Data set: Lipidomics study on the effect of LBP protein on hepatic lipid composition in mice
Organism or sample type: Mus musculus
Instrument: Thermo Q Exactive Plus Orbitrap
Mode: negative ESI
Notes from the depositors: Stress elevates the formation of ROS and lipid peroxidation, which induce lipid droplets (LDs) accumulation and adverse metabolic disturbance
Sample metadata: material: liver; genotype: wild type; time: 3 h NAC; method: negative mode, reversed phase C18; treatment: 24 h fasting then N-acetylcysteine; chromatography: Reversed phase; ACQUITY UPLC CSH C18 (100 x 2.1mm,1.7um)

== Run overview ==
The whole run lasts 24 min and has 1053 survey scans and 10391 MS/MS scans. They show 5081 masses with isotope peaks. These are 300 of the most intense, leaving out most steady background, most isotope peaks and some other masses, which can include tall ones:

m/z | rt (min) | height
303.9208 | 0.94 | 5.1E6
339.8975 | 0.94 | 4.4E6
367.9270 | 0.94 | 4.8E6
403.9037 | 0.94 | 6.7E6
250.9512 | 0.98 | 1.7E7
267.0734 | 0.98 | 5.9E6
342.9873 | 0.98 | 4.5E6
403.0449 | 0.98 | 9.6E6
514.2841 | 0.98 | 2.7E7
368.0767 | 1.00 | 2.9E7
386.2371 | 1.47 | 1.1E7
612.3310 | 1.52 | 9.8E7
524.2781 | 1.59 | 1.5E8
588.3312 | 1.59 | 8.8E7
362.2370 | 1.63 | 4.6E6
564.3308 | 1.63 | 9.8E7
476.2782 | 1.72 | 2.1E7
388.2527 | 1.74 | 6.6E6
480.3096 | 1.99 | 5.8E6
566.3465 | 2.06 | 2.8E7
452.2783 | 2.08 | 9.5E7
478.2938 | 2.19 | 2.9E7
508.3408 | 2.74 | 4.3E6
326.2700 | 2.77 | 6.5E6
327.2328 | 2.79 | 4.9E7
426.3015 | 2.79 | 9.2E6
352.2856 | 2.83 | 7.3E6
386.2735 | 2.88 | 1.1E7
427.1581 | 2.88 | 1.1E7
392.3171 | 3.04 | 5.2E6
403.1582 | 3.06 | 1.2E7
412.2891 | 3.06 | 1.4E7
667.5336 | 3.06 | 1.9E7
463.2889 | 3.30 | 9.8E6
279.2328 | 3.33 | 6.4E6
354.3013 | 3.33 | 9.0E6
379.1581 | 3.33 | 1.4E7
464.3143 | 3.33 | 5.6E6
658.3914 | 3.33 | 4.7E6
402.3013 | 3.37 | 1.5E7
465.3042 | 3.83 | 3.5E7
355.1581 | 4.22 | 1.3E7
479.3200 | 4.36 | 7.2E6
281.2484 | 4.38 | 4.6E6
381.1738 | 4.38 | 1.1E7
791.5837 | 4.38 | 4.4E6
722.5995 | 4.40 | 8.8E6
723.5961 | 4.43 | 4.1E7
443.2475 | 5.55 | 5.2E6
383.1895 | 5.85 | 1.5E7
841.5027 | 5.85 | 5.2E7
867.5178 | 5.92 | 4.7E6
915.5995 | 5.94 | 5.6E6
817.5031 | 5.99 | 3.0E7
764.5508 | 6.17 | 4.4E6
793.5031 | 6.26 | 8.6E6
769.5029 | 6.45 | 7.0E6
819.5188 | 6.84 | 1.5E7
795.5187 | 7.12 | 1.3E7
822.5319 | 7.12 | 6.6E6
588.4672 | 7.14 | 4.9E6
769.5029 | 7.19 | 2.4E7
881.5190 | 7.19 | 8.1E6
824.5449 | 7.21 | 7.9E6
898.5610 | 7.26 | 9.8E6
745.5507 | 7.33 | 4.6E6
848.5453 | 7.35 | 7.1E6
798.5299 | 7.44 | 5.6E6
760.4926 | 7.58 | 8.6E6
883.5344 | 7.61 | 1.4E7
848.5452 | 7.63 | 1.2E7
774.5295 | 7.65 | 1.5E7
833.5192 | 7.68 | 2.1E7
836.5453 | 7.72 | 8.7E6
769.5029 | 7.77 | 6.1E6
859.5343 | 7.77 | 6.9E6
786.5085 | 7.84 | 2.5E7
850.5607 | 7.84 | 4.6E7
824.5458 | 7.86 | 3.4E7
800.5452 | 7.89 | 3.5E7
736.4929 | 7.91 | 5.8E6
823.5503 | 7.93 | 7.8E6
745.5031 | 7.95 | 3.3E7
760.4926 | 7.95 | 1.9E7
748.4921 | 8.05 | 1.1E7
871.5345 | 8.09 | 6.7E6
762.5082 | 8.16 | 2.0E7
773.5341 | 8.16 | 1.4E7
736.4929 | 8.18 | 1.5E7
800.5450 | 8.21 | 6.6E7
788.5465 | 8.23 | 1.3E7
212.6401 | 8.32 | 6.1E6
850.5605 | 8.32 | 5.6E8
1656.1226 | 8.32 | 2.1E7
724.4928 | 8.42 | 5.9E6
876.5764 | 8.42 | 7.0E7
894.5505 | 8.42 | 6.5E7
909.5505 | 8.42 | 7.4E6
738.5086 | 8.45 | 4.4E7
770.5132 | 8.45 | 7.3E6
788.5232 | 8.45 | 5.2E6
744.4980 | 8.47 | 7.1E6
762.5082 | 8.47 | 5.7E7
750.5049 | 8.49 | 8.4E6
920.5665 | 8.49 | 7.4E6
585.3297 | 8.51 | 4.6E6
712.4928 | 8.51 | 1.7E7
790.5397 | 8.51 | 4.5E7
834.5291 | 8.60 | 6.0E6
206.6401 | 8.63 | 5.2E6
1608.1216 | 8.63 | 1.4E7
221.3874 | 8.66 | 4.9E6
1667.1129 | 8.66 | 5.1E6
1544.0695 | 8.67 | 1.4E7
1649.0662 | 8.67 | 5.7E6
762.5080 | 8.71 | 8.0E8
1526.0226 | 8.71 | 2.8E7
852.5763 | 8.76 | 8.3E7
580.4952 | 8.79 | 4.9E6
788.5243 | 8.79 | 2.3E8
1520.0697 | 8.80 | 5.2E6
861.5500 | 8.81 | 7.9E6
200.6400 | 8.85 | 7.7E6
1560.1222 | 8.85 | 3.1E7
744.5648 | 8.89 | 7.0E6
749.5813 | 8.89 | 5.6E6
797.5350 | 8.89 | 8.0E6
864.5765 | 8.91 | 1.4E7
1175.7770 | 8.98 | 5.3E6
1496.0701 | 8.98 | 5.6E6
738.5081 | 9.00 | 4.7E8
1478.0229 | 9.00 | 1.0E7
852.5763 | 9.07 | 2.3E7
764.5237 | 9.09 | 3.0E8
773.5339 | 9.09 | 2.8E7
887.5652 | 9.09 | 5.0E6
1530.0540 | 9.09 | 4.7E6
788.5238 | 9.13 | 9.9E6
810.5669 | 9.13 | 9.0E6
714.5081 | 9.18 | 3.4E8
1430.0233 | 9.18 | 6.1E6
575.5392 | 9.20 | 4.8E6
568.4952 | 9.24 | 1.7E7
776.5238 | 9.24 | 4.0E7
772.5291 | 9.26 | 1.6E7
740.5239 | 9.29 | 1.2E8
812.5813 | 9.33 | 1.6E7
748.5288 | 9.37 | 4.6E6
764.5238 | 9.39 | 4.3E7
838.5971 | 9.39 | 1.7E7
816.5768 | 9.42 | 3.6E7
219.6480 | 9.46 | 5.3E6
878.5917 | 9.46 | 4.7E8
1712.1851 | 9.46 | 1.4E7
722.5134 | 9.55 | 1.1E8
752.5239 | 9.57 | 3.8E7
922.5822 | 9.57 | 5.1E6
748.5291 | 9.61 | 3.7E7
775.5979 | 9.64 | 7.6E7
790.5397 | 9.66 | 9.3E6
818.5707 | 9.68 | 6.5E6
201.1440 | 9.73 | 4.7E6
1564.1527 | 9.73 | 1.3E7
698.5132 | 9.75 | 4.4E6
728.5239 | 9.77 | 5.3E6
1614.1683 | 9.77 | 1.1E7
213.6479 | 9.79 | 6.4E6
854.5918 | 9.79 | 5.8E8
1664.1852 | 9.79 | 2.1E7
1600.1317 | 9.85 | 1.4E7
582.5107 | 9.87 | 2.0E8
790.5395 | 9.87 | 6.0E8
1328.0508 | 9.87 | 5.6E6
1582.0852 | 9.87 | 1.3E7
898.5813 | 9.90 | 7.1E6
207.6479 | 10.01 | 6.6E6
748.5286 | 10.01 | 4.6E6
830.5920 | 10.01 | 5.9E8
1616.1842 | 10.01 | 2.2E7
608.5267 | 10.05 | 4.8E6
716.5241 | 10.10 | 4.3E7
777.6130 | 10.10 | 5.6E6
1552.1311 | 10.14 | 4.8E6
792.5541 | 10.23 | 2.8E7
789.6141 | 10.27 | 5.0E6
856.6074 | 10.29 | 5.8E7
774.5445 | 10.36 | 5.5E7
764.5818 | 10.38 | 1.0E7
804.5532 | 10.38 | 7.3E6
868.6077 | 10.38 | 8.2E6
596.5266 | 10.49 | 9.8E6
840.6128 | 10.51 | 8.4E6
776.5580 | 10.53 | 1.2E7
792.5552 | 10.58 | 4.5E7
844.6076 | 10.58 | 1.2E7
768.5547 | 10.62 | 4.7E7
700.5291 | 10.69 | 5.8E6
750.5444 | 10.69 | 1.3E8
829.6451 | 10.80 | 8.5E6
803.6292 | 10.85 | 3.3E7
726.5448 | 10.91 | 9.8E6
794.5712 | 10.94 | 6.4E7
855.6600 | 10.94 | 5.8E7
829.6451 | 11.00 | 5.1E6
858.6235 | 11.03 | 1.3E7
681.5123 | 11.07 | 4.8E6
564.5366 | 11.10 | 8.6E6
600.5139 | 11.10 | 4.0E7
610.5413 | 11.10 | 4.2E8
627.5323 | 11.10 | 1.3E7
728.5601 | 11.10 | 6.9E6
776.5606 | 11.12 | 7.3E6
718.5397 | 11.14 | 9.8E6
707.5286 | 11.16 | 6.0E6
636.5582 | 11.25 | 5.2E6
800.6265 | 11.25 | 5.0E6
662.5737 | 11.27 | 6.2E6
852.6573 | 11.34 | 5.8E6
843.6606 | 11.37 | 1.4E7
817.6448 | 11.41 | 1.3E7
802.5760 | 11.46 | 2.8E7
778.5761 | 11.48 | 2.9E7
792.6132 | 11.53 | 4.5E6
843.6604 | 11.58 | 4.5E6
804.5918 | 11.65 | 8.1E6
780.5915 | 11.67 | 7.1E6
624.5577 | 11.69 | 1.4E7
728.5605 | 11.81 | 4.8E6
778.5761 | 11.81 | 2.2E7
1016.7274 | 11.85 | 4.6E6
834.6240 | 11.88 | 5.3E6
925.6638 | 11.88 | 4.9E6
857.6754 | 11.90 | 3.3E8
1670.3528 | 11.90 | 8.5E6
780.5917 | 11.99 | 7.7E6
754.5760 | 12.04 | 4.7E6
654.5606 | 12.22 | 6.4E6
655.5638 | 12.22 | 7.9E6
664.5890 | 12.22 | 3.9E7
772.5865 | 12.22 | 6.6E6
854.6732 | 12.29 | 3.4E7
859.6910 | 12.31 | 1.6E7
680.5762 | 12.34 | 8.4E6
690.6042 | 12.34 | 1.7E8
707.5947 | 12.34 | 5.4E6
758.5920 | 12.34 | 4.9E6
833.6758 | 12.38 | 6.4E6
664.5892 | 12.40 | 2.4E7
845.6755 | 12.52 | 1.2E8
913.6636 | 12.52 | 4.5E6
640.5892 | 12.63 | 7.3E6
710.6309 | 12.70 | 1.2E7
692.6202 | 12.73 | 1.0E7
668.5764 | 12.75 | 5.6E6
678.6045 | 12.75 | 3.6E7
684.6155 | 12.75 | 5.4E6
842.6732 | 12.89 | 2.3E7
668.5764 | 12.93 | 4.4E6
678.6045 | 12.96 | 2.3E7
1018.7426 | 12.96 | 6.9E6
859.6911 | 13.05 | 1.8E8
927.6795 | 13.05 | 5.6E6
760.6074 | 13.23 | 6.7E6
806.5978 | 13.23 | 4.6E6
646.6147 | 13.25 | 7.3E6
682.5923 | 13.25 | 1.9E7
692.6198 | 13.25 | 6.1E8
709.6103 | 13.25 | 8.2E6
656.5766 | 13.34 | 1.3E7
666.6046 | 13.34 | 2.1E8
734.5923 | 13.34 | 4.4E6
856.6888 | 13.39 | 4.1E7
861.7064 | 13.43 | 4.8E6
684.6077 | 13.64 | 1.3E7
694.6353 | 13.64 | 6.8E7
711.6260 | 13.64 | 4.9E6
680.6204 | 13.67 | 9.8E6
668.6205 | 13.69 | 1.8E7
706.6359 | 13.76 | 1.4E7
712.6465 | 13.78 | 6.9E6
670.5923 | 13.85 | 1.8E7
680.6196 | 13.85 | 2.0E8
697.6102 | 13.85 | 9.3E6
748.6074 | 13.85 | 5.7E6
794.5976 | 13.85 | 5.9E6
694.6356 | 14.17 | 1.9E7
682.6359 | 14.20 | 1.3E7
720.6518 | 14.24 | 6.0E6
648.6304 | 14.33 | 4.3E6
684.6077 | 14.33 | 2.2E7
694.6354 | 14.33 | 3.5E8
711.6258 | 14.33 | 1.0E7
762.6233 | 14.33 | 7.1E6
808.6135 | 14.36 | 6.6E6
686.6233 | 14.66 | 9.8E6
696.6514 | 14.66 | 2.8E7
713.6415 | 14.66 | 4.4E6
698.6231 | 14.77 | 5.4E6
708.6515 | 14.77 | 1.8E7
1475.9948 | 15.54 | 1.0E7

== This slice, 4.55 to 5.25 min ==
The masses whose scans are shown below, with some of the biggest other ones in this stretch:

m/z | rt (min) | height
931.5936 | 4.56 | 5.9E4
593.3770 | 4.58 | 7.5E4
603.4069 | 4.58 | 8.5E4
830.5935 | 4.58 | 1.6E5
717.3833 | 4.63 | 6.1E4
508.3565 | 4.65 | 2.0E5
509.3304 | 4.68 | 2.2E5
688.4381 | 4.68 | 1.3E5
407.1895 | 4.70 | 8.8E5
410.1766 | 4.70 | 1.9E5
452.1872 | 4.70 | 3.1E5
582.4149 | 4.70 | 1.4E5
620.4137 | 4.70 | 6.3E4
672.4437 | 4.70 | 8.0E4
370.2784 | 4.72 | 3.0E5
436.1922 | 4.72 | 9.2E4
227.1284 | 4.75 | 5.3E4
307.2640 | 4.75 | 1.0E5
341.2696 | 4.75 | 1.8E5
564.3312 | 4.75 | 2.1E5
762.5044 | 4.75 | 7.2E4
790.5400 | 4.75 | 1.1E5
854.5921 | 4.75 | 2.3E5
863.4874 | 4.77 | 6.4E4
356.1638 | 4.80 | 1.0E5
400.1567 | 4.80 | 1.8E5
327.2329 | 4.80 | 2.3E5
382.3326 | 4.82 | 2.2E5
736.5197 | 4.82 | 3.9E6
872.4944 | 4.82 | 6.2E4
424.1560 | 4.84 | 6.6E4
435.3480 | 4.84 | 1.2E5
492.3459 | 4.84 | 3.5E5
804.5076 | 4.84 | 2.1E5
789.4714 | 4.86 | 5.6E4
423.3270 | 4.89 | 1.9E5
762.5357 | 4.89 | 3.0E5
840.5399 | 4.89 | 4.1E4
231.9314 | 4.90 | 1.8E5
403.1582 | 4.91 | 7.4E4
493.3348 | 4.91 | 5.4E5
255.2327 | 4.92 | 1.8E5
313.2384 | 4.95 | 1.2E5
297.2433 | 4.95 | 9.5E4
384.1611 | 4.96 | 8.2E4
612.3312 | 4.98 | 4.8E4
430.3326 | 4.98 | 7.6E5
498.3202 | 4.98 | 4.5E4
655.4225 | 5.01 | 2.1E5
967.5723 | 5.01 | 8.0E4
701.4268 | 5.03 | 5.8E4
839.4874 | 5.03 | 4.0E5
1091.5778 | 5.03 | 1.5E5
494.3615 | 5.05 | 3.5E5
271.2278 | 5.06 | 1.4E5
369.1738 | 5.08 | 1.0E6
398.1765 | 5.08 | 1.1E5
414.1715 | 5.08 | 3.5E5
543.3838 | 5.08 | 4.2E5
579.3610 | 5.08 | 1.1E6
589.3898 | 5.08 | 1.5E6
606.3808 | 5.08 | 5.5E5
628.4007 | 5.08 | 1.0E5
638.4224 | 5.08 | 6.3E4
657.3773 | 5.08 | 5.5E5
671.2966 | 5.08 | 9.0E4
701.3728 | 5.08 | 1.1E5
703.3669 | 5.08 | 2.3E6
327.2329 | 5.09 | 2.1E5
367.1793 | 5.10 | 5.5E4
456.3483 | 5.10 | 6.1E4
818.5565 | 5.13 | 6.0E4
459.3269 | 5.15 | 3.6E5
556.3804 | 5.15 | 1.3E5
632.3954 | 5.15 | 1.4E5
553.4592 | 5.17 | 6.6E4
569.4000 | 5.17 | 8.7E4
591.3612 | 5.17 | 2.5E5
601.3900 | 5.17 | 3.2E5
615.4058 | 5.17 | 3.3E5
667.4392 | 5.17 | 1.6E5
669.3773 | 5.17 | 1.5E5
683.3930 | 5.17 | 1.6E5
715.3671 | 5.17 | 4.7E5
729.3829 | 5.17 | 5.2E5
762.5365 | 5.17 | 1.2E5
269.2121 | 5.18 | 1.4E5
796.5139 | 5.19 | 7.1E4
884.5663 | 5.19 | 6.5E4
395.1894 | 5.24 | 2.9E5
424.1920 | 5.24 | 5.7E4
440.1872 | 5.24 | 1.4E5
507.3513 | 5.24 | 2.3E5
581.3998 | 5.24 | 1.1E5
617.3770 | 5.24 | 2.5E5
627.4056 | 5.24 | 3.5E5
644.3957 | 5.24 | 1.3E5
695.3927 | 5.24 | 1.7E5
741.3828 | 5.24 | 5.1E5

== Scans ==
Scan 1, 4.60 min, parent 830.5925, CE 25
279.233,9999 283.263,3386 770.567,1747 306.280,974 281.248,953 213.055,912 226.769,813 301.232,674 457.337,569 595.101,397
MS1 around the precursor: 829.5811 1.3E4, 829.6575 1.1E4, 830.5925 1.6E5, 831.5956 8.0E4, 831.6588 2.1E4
phosphatidylcholine; PC 18:0_18:2; C44H84NO8P; [M+HCOO]-.
Peaks:
  306.280: C20H36NO-
  281.248: C18H33O2-
  279.233: C18H31O2-
  213.055: C13H9O3-

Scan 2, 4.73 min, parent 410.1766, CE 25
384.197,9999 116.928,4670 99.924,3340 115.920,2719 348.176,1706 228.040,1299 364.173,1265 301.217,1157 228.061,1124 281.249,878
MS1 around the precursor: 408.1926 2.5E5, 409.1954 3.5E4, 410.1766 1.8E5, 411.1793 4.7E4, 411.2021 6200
Reads as iron adduct ion (FeC17H37NO4Cl-). Confidence 0.70.

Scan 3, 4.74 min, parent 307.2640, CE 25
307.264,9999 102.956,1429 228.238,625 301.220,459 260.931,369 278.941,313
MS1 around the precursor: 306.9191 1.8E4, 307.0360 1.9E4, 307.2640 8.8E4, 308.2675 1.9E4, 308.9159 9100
Ion formula probably C20H35O2-.

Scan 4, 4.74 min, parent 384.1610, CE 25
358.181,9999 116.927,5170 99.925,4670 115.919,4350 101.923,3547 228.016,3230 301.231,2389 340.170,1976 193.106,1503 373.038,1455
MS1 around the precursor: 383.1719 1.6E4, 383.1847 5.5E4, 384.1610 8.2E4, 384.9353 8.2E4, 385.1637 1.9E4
Reads as iron adduct ion (FeC18H32O5-). Confidence 0.64.

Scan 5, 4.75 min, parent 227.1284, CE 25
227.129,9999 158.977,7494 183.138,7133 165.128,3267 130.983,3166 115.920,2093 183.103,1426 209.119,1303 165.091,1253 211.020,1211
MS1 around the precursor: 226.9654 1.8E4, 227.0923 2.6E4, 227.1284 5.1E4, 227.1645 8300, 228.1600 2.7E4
Ion formula C12H19O4-; adduct and structure open. The spectrum may be mixed.

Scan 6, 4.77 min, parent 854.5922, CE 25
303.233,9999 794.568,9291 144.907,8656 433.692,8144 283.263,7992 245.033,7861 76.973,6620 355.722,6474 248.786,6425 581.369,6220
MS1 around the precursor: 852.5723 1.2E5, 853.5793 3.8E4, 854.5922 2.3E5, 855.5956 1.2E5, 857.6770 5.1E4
phosphatidylcholine; PC 18:0_20:4; C46H84NO8P; [M+HCOO]-.
Peaks:
  794.568: C45H81NO8P- (C2H4O2 lost)
  303.233: C20H31O2-
  283.263: C18H35O2-
  245.033: C12H7NO5-•

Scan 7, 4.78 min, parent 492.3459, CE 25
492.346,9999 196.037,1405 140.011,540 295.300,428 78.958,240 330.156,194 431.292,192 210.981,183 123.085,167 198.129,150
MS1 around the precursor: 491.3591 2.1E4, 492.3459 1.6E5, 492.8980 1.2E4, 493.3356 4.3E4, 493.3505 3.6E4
Ion formula C25H51NO6P-; adduct and structure open. Confidence 0.98. Likely class: Glycerophospholipids. A better scan would help confirm this.
Peaks:
  492.346: precursor
  431.292: C23H44O5P- (C2H7NO lost)
  295.300: C20H39O- (C5H12NO5P lost)
  198.129: C14H16N-
  196.037: C5H11NO5P-

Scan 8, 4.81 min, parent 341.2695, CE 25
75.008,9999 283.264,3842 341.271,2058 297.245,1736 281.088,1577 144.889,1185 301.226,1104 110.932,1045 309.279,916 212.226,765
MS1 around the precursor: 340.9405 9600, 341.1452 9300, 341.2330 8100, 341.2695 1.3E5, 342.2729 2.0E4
Ion formula probably C20H37O4-. A better scan would help confirm this.

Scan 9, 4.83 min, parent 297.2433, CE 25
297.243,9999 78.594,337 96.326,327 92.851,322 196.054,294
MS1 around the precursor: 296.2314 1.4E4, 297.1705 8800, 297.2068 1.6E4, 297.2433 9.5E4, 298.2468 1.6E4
Ion formula probably C18H33O3-. A better scan would help confirm this.

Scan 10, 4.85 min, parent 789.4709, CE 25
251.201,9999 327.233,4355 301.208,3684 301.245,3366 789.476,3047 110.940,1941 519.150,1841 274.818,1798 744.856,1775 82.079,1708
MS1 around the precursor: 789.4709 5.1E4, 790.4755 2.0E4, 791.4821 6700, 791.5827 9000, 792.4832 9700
Likely formula C44H71O10P ([M-H]-, ion C44H70O10P-). Confidence 0.94. Likely class: Glycerophospholipids.
Peaks:
  789.476: precursor
  327.233: C22H31O2-
  251.201: C16H27O2-

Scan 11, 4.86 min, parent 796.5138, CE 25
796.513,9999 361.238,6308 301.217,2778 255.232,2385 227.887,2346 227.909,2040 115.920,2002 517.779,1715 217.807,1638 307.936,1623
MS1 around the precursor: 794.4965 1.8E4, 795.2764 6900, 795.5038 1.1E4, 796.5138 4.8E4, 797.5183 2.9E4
Ion formula probably C43H75NO10P-.

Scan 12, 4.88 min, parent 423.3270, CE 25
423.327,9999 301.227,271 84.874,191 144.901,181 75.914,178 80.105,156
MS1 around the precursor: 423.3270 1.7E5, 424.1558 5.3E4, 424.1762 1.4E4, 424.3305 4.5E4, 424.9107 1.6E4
Ion formula probably C29H43O2-.

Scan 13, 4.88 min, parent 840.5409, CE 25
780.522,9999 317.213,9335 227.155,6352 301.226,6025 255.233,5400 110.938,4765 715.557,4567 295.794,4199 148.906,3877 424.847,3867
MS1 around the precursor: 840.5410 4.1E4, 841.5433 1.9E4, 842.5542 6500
Ion formula probably C45H79NO11P-.

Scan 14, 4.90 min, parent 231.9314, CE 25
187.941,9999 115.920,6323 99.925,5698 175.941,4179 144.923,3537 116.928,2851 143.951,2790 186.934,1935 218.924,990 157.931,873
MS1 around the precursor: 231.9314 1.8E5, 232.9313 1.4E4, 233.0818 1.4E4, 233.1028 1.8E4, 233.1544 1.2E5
Likely inorganic or metal-containing ion. Confidence 0.80.

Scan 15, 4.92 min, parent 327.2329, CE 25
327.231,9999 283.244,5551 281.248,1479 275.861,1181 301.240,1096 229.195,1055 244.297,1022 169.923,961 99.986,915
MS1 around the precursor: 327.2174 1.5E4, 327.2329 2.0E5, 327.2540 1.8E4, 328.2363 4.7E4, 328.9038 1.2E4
Ion formula C22H31O2-; adduct and structure open. Possibly formed in the source.

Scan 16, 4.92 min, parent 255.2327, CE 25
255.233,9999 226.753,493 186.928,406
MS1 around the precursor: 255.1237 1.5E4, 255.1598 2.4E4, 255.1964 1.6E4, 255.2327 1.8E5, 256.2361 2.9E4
Likely inorganic or metal-containing ion. A better scan would help confirm this. Confidence 0.78.

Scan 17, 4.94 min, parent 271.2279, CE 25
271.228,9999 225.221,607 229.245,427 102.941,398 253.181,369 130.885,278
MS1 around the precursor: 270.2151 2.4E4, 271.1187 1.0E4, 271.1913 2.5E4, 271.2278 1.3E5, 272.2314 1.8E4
Ion formula C16H31O3-; adduct and structure open.

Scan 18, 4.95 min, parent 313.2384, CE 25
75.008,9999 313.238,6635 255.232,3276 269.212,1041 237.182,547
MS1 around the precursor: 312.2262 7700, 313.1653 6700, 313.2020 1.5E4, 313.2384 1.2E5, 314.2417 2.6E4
Likely formula C18H34O4 ([M-H]-, ion C18H33O4-).

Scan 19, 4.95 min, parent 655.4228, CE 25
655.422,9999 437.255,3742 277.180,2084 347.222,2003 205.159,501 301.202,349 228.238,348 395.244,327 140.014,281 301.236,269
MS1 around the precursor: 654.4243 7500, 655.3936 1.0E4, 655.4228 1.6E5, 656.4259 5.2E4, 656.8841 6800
Tentatively CC(C)(C)c1cc(CCC(=O)OCC(CO)(CO)COC(=O)CCc2cc(C(C)(C)C)c(O)c(C(C)(C)C)c2)cc(C(C)(C)C)c1O or a related isomer (C39H60O8, [M-H]-). Confidence 0.52.
Ranked candidates for C39H60O8 [M-H]-:
  CC(C)(C)c1cc(CCC(=O)OCC(CO)(CO)COC(=O)CCc2cc(C(C)(C)C)c(O)c(C(C)(C)C)c2)cc(C(C)(C)C)c1O 0.37
  not listed 0.63
Peaks:
  655.422: precursor
  437.255: C24H37O7-
  395.244: C22H35O6-
  347.222: C21H31O4-
  301.202: C16H29O5-
  277.180: C17H25O3-
  205.159: C14H21O-

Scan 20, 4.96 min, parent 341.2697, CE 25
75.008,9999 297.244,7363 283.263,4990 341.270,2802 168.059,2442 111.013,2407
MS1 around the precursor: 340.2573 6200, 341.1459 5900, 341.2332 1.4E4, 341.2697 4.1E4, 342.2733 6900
Ion formula probably C20H37O4-. A better scan would help confirm this.

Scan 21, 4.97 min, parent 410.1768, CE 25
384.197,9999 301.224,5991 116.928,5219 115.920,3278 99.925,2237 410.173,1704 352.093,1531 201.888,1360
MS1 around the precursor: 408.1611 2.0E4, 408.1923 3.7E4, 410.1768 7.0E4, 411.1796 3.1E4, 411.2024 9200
Reads as iron adduct ion (FeC17H37NO4Cl-). Confidence 0.70.

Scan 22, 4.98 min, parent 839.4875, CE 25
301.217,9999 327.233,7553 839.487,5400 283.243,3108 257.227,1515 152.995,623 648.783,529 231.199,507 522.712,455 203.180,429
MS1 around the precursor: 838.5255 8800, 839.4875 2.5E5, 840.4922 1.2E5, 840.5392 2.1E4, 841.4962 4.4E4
[M-H]- of PG 20:5_22:6, C48H73O10P (rule-based lipid annotation).
Peaks:
  839.487: precursor
  327.233: C22H31O2-
  301.217: C20H29O2-
  283.243: C21H31-
  257.227: C19H29-
  203.180: C15H23-
  152.995: C3H6O5P-

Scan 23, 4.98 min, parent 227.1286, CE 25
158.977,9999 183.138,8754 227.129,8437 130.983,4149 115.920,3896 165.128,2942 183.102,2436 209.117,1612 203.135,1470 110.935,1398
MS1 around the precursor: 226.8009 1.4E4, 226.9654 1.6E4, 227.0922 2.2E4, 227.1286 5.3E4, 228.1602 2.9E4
Ion formula C12H19O4-; adduct and structure open. The spectrum may be mixed.

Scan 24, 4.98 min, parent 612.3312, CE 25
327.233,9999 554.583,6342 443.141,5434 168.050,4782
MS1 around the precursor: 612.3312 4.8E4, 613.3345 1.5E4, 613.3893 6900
A weak lead: LPC 22:6, C30H50NO7P, [M+HCOO]-.

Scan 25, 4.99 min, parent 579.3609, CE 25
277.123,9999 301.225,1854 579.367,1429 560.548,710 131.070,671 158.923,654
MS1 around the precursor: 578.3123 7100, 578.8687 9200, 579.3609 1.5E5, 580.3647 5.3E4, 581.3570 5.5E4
Likely formula C29H56N2O5S ([M+Cl]-, ion C29H56ClN2O5S-). A better scan would help confirm this. Confidence 0.82.
Ranked candidates for C29H56N2O5S [M+Cl]-:
  CCCCCCCCCCCCCCCCCC(=O)SCCNC(=O)CCNC(=O)C(O)C(C)(C)CO (in silico) 0.18
  not listed 0.82
Peaks:
  131.070: C6H11O3-

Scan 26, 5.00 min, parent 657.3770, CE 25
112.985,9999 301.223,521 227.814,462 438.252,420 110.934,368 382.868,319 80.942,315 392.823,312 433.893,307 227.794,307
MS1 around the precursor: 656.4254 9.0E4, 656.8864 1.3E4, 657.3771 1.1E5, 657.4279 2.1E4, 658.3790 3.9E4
Appears at about the same time as scan 25, and the two masses fit one molecule, C29H56N2O5S, as [M+Cl]- there and [M+CF3COO]- here. Without that clue: Ion formula probably C31H58N2NaO9S-. Another ion of the same compound would help confirm this. Confidence 0.77.
Peaks:
  438.252: C20H40NO7S-
  112.985: C2H2NaO4-

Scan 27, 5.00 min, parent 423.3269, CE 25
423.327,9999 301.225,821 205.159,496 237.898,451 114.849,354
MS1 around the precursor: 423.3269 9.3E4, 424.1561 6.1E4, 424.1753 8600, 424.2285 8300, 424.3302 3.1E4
Likely formula C29H44O2 ([M-H]-, ion C29H43O2-).

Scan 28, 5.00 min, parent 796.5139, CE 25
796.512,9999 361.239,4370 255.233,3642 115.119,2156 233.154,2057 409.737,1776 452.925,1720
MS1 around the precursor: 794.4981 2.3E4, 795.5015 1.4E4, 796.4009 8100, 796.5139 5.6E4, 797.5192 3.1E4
Probably PS 37:4, C43H76NO10P, as [M-H]-. Confidence 0.72.
Peaks:
  796.512: precursor
  255.233: C16H31O2-
  233.154: C15H21O2-

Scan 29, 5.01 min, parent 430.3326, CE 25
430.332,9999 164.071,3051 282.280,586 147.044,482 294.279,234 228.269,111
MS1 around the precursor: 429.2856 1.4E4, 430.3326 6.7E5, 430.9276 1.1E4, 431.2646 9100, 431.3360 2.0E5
Likely N-Stearoyl phenylalanine, CCCCCCCCCCCCCCCCCC(=O)NC(Cc1ccccc1)C(=O)O or a close isomer (C27H45NO3, [M-H]-). Confidence 0.79.
Peaks:
  430.332: precursor
  294.279: C19H36NO- (C8H8O2 lost)
  282.280: C18H36NO- (C9H8O2 lost)
  164.071: C9H10NO2-

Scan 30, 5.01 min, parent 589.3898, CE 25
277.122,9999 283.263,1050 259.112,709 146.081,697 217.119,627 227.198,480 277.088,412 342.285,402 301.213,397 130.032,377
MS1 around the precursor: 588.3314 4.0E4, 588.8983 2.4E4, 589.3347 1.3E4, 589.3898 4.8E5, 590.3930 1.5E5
Appears at about the same time as scan 25, and the two masses fit one molecule, C29H56N2O5S, as [M+Cl]- there and [M+HCOO]- here. So this ion is probably C30H57N2O7S-.
Peaks:
  283.263: C18H35O2-
  217.119: C9H17N2O4-
  146.081: C6H12NO3-

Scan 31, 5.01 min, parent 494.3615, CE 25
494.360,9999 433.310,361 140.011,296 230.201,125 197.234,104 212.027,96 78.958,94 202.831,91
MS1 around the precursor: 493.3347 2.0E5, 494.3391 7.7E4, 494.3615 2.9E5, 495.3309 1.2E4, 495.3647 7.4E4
Ion formula probably C25H53NO6P-.

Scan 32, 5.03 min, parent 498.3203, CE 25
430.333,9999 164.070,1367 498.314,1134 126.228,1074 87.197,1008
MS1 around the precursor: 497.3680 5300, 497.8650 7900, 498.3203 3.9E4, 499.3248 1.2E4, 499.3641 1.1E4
Comes out with scan 29, and together they fit one molecule, C27H45NO3, as [M-H]- there and [M-H+HCOONa]- here. Tentatively N-Stearoyl phenylalanine, CCCCCCCCCCCCCCCCCC(=O)NC(Cc1ccccc1)C(=O)O or a related isomer (C27H45NO3, [M-H+HCOONa]-). Another ion of the same compound would help confirm this. Confidence 0.52.
Peaks:
  498.314: precursor
  430.333: C27H44NO3- (CHNaO2 lost)
  164.070: C7H11NNaO2-

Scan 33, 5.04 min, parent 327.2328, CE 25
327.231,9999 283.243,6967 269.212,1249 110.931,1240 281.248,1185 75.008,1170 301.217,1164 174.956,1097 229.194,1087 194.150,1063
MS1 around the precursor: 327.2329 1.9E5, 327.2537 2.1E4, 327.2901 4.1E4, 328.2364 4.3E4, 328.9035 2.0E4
Ion formula probably C22H31O2-. Possibly formed in the source.

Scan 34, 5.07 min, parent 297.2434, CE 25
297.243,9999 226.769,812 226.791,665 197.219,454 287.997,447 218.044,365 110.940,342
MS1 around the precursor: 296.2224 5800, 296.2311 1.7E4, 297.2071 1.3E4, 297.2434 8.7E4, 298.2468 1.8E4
Ion formula probably C18H33O3-.

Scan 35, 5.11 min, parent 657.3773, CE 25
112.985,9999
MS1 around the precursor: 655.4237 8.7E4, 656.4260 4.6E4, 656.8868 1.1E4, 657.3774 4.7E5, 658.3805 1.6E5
Comes out with scan 25, and the two masses fit one molecule, C29H56N2O5S, as [M+Cl]- there and [M+CF3COO]- here. Without that clue: Ion formula probably C31H58N2NaO9S-. Another ion of the same compound would help confirm this. Confidence 0.81.
Peaks:
  112.985: C2H2NaO4-

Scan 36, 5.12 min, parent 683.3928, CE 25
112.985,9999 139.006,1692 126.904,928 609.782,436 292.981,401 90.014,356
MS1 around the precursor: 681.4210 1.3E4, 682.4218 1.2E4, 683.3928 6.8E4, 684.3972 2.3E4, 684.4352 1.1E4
Ion formula probably C33H60N2NaO9S-. Another ion of the same compound would help confirm this. Confidence 0.75.
Peaks:
  139.006: C3H7O4S-
  112.985: C2H2NaO4-

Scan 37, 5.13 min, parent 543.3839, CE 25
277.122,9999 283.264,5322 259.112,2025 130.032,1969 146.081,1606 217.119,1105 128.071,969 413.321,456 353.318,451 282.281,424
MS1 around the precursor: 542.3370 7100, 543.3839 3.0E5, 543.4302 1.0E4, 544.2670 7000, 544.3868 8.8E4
Appears at about the same time as scan 25, and the two masses fit one molecule, C29H56N2O5S, as [M+Cl]- there and [M-H]- here. That would make the ion C29H55N2O5S-.
Peaks:
  413.321: C23H45N2O2S- (C6H10O3 lost)
  283.264: C18H35O2-
  282.281: C18H36NO-
  217.119: C9H17N2O4-
  146.081: C6H12NO3-
  128.071: C6H10NO2-

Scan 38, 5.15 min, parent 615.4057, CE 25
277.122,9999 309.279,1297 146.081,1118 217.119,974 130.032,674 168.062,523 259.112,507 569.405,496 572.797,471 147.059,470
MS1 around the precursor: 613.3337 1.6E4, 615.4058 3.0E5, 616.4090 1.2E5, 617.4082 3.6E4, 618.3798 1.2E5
Ion formula probably C32H59N2O7S-. Confidence 0.84.
Peaks:
  309.279: C20H37O2-
  217.119: C9H17N2O4-
  147.059: C5H11N2OS-
  146.081: C6H12NO3-
  130.032: C5H8NOS-

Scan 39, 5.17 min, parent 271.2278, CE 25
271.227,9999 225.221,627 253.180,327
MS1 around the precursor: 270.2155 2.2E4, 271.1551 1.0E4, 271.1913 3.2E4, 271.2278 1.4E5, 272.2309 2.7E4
Ion formula C16H31O3-; adduct and structure open. Confidence 0.98. Likely class: Fatty Acyls.
Peaks:
  271.227: precursor
  225.221: C15H29O- (CH2O2 lost)

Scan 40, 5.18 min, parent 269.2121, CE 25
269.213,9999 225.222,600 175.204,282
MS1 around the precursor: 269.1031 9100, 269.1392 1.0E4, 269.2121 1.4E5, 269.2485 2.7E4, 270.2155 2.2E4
Ion formula C16H29O3-; adduct and structure open. A better scan would help confirm this. Confidence 0.92.
Peaks:
  269.213: precursor
  225.222: C15H29O- (CO2 lost)

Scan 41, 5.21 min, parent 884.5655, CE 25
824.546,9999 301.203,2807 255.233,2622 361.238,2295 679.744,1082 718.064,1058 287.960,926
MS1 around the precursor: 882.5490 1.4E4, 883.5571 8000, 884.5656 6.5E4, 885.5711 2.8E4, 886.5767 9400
Ion formula probably C47H83NO12P-. Confidence 0.73.
Peaks:
  824.546: C45H79NO10P- (C2H4O2 lost)
  361.238: C22H33O4-
  301.203: C19H27NO2-•
  255.233: C16H31O2-

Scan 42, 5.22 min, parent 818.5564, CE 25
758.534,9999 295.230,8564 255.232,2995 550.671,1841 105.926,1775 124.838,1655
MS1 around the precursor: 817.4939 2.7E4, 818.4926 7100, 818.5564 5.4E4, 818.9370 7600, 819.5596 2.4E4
A weak lead: PC 34:2;O, C42H80NO9P, [M+HCOO]-. Confidence 0.55.
Peaks:
  758.534: C41H77NO9P- (C2H4O2 lost)
  295.230: C21H29N-•
  255.232: C16H31O2-

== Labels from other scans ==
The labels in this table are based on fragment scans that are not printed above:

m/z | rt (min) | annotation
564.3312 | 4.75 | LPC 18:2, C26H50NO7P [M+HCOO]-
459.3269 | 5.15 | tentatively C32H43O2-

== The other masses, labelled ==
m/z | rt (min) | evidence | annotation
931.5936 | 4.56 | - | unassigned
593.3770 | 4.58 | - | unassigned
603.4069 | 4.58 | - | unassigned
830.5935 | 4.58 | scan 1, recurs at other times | PC 18:0_18:2, C44H84NO8P [M+HCOO]- (perhaps background, or a peak's tail)
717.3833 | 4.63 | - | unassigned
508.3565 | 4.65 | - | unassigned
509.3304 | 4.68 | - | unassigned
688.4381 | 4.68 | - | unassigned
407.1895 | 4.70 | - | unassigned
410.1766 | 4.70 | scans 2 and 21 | probably an iron adduct ion
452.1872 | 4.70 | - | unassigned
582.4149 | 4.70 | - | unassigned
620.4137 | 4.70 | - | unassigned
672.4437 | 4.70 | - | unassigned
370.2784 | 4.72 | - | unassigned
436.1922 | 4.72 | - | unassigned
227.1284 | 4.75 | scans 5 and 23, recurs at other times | probably C12H19O4- (the spectrum may be mixed) (perhaps background, or a peak's tail)
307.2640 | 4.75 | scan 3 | tentatively C20H35O2-
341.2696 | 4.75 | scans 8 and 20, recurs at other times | tentatively C20H37O4- (perhaps background, or a peak's tail)
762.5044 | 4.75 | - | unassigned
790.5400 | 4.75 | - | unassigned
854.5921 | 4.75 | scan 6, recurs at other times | PC 18:0_20:4, C46H84NO8P [M+HCOO]- (perhaps background, or a peak's tail)
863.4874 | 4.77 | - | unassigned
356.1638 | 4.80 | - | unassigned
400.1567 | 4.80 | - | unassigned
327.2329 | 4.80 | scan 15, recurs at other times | probably C22H31O2- (perhaps background, or a peak's tail)
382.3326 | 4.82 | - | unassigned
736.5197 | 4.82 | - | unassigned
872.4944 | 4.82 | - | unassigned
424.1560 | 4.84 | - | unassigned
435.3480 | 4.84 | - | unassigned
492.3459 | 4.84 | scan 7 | probably C25H51NO6P-
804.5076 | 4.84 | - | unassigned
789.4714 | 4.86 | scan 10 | probably C44H71O10P [M-H]-
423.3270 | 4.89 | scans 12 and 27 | probably C29H44O2 [M-H]-
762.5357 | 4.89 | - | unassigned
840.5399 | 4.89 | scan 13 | tentatively C45H79NO11P-
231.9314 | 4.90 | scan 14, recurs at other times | probably an inorganic or metal-containing ion (perhaps background, or a peak's tail)
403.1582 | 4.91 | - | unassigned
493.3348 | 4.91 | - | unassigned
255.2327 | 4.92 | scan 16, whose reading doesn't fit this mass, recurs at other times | unassigned (perhaps background, or a peak's tail)
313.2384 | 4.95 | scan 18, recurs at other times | probably C18H34O4 [M-H]- (perhaps background, or a peak's tail)
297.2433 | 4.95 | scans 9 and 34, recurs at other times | tentatively C18H33O3- (perhaps background, or a peak's tail)
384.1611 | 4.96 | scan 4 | probably an iron adduct ion
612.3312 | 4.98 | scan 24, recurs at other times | tentatively LPC 22:6, C30H50NO7P [M+HCOO]- (perhaps background, or a peak's tail)
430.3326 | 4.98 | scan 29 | likely N-Stearoyl phenylalanine or an isomer, C27H45NO3 [M-H]-
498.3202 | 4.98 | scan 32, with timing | probably [M-H+HCOONa]- of the molecule that gives 430.3326 (likely N-Stearoyl phenylalanine or an isomer)
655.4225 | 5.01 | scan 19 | tentatively CC(C)(C)c1cc(CCC(=O)OCC(CO)(CO)COC(=O)CCc2cc(C(C)(C)C)c(O)c(C(C)(C)C)c2)cc(C(C)(C)C)c1O or an isomer, C39H60O8 [M-H]-, usually a lab contaminant
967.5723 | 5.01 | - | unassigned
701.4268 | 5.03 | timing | probably [M+HCOO]- of the molecule that gives 655.4225 (C39H60O8), usually a lab contaminant
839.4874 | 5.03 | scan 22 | PG 20:5_22:6 or its isomer BMP, C48H73O10P [M-H]-
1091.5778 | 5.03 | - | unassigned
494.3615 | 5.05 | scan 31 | tentatively C25H53NO6P-
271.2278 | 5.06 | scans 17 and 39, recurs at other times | probably C16H31O3- (perhaps background, or a peak's tail)
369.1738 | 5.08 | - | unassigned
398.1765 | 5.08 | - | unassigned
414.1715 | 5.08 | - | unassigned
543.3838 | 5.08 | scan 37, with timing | probably [M-H]- of the molecule that gives 579.3610 (C29H56N2O5S)
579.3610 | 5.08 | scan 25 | probably C29H56N2O5S [M+Cl]-
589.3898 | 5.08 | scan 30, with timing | probably [M+HCOO]- of the molecule that gives 579.3610 (C29H56N2O5S)
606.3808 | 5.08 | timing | probably [M+NO3]- of the molecule that gives 579.3610 (C29H56N2O5S)
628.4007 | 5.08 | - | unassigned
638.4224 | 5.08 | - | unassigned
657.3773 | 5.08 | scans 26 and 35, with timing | tentatively C31H58N2NaO9S-, though it may just be [M+CF3COO]- of the molecule that gives 579.3610 (C29H56N2O5S)
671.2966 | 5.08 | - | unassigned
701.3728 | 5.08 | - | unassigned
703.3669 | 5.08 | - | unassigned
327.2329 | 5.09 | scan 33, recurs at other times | tentatively C22H31O2- (perhaps background, or a peak's tail)
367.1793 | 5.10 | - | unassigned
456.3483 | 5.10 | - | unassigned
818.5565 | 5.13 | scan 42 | tentatively PC 34:2;O, C42H80NO9P [M+HCOO]-
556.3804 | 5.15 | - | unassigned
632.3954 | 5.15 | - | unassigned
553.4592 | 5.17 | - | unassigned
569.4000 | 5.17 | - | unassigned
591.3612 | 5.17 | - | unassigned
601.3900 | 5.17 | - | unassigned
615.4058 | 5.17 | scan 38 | tentatively C32H59N2O7S-
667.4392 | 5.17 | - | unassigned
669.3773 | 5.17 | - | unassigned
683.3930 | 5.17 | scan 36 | tentatively C33H60N2NaO9S-
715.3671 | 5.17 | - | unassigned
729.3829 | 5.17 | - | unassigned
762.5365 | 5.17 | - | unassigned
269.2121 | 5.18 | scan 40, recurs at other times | probably C16H29O3- (perhaps background, or a peak's tail)
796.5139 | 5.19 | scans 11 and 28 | likely PS 37:4, C43H76NO10P [M-H]-
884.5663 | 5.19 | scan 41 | tentatively C47H83NO12P-
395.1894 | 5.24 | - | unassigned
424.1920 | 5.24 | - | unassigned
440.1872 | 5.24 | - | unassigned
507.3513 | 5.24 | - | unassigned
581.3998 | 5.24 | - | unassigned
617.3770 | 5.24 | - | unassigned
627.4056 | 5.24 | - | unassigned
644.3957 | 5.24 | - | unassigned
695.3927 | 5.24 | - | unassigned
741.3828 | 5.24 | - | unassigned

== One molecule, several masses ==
- At 4.98 min, 2 masses probably come from one molecule, likely N-Stearoyl phenylalanine or an isomer (C27H45NO3): 430.3326 [M-H]- and 498.3202 [M-H+HCOONa]-.
- At 5.01 min, 2 masses probably come from one molecule, tentatively CC(C)(C)c1cc(CCC(=O)OCC(CO)(CO)COC(=O)CCc2cc(C(C)(C)C)c(O)c(C(C)(C)C)c2)cc(C(C)(C)C)c1O or an isomer (C39H60O8), usually a lab contaminant: 655.4225 [M-H]- and 701.4268 [M+HCOO]-.
- At 5.08 min, 4 masses probably come from one molecule, C29H56N2O5S: 579.3610 [M+Cl]-, 543.3838 [M-H]-, 589.3898 [M+HCOO]- and 606.3808 [M+NO3]-.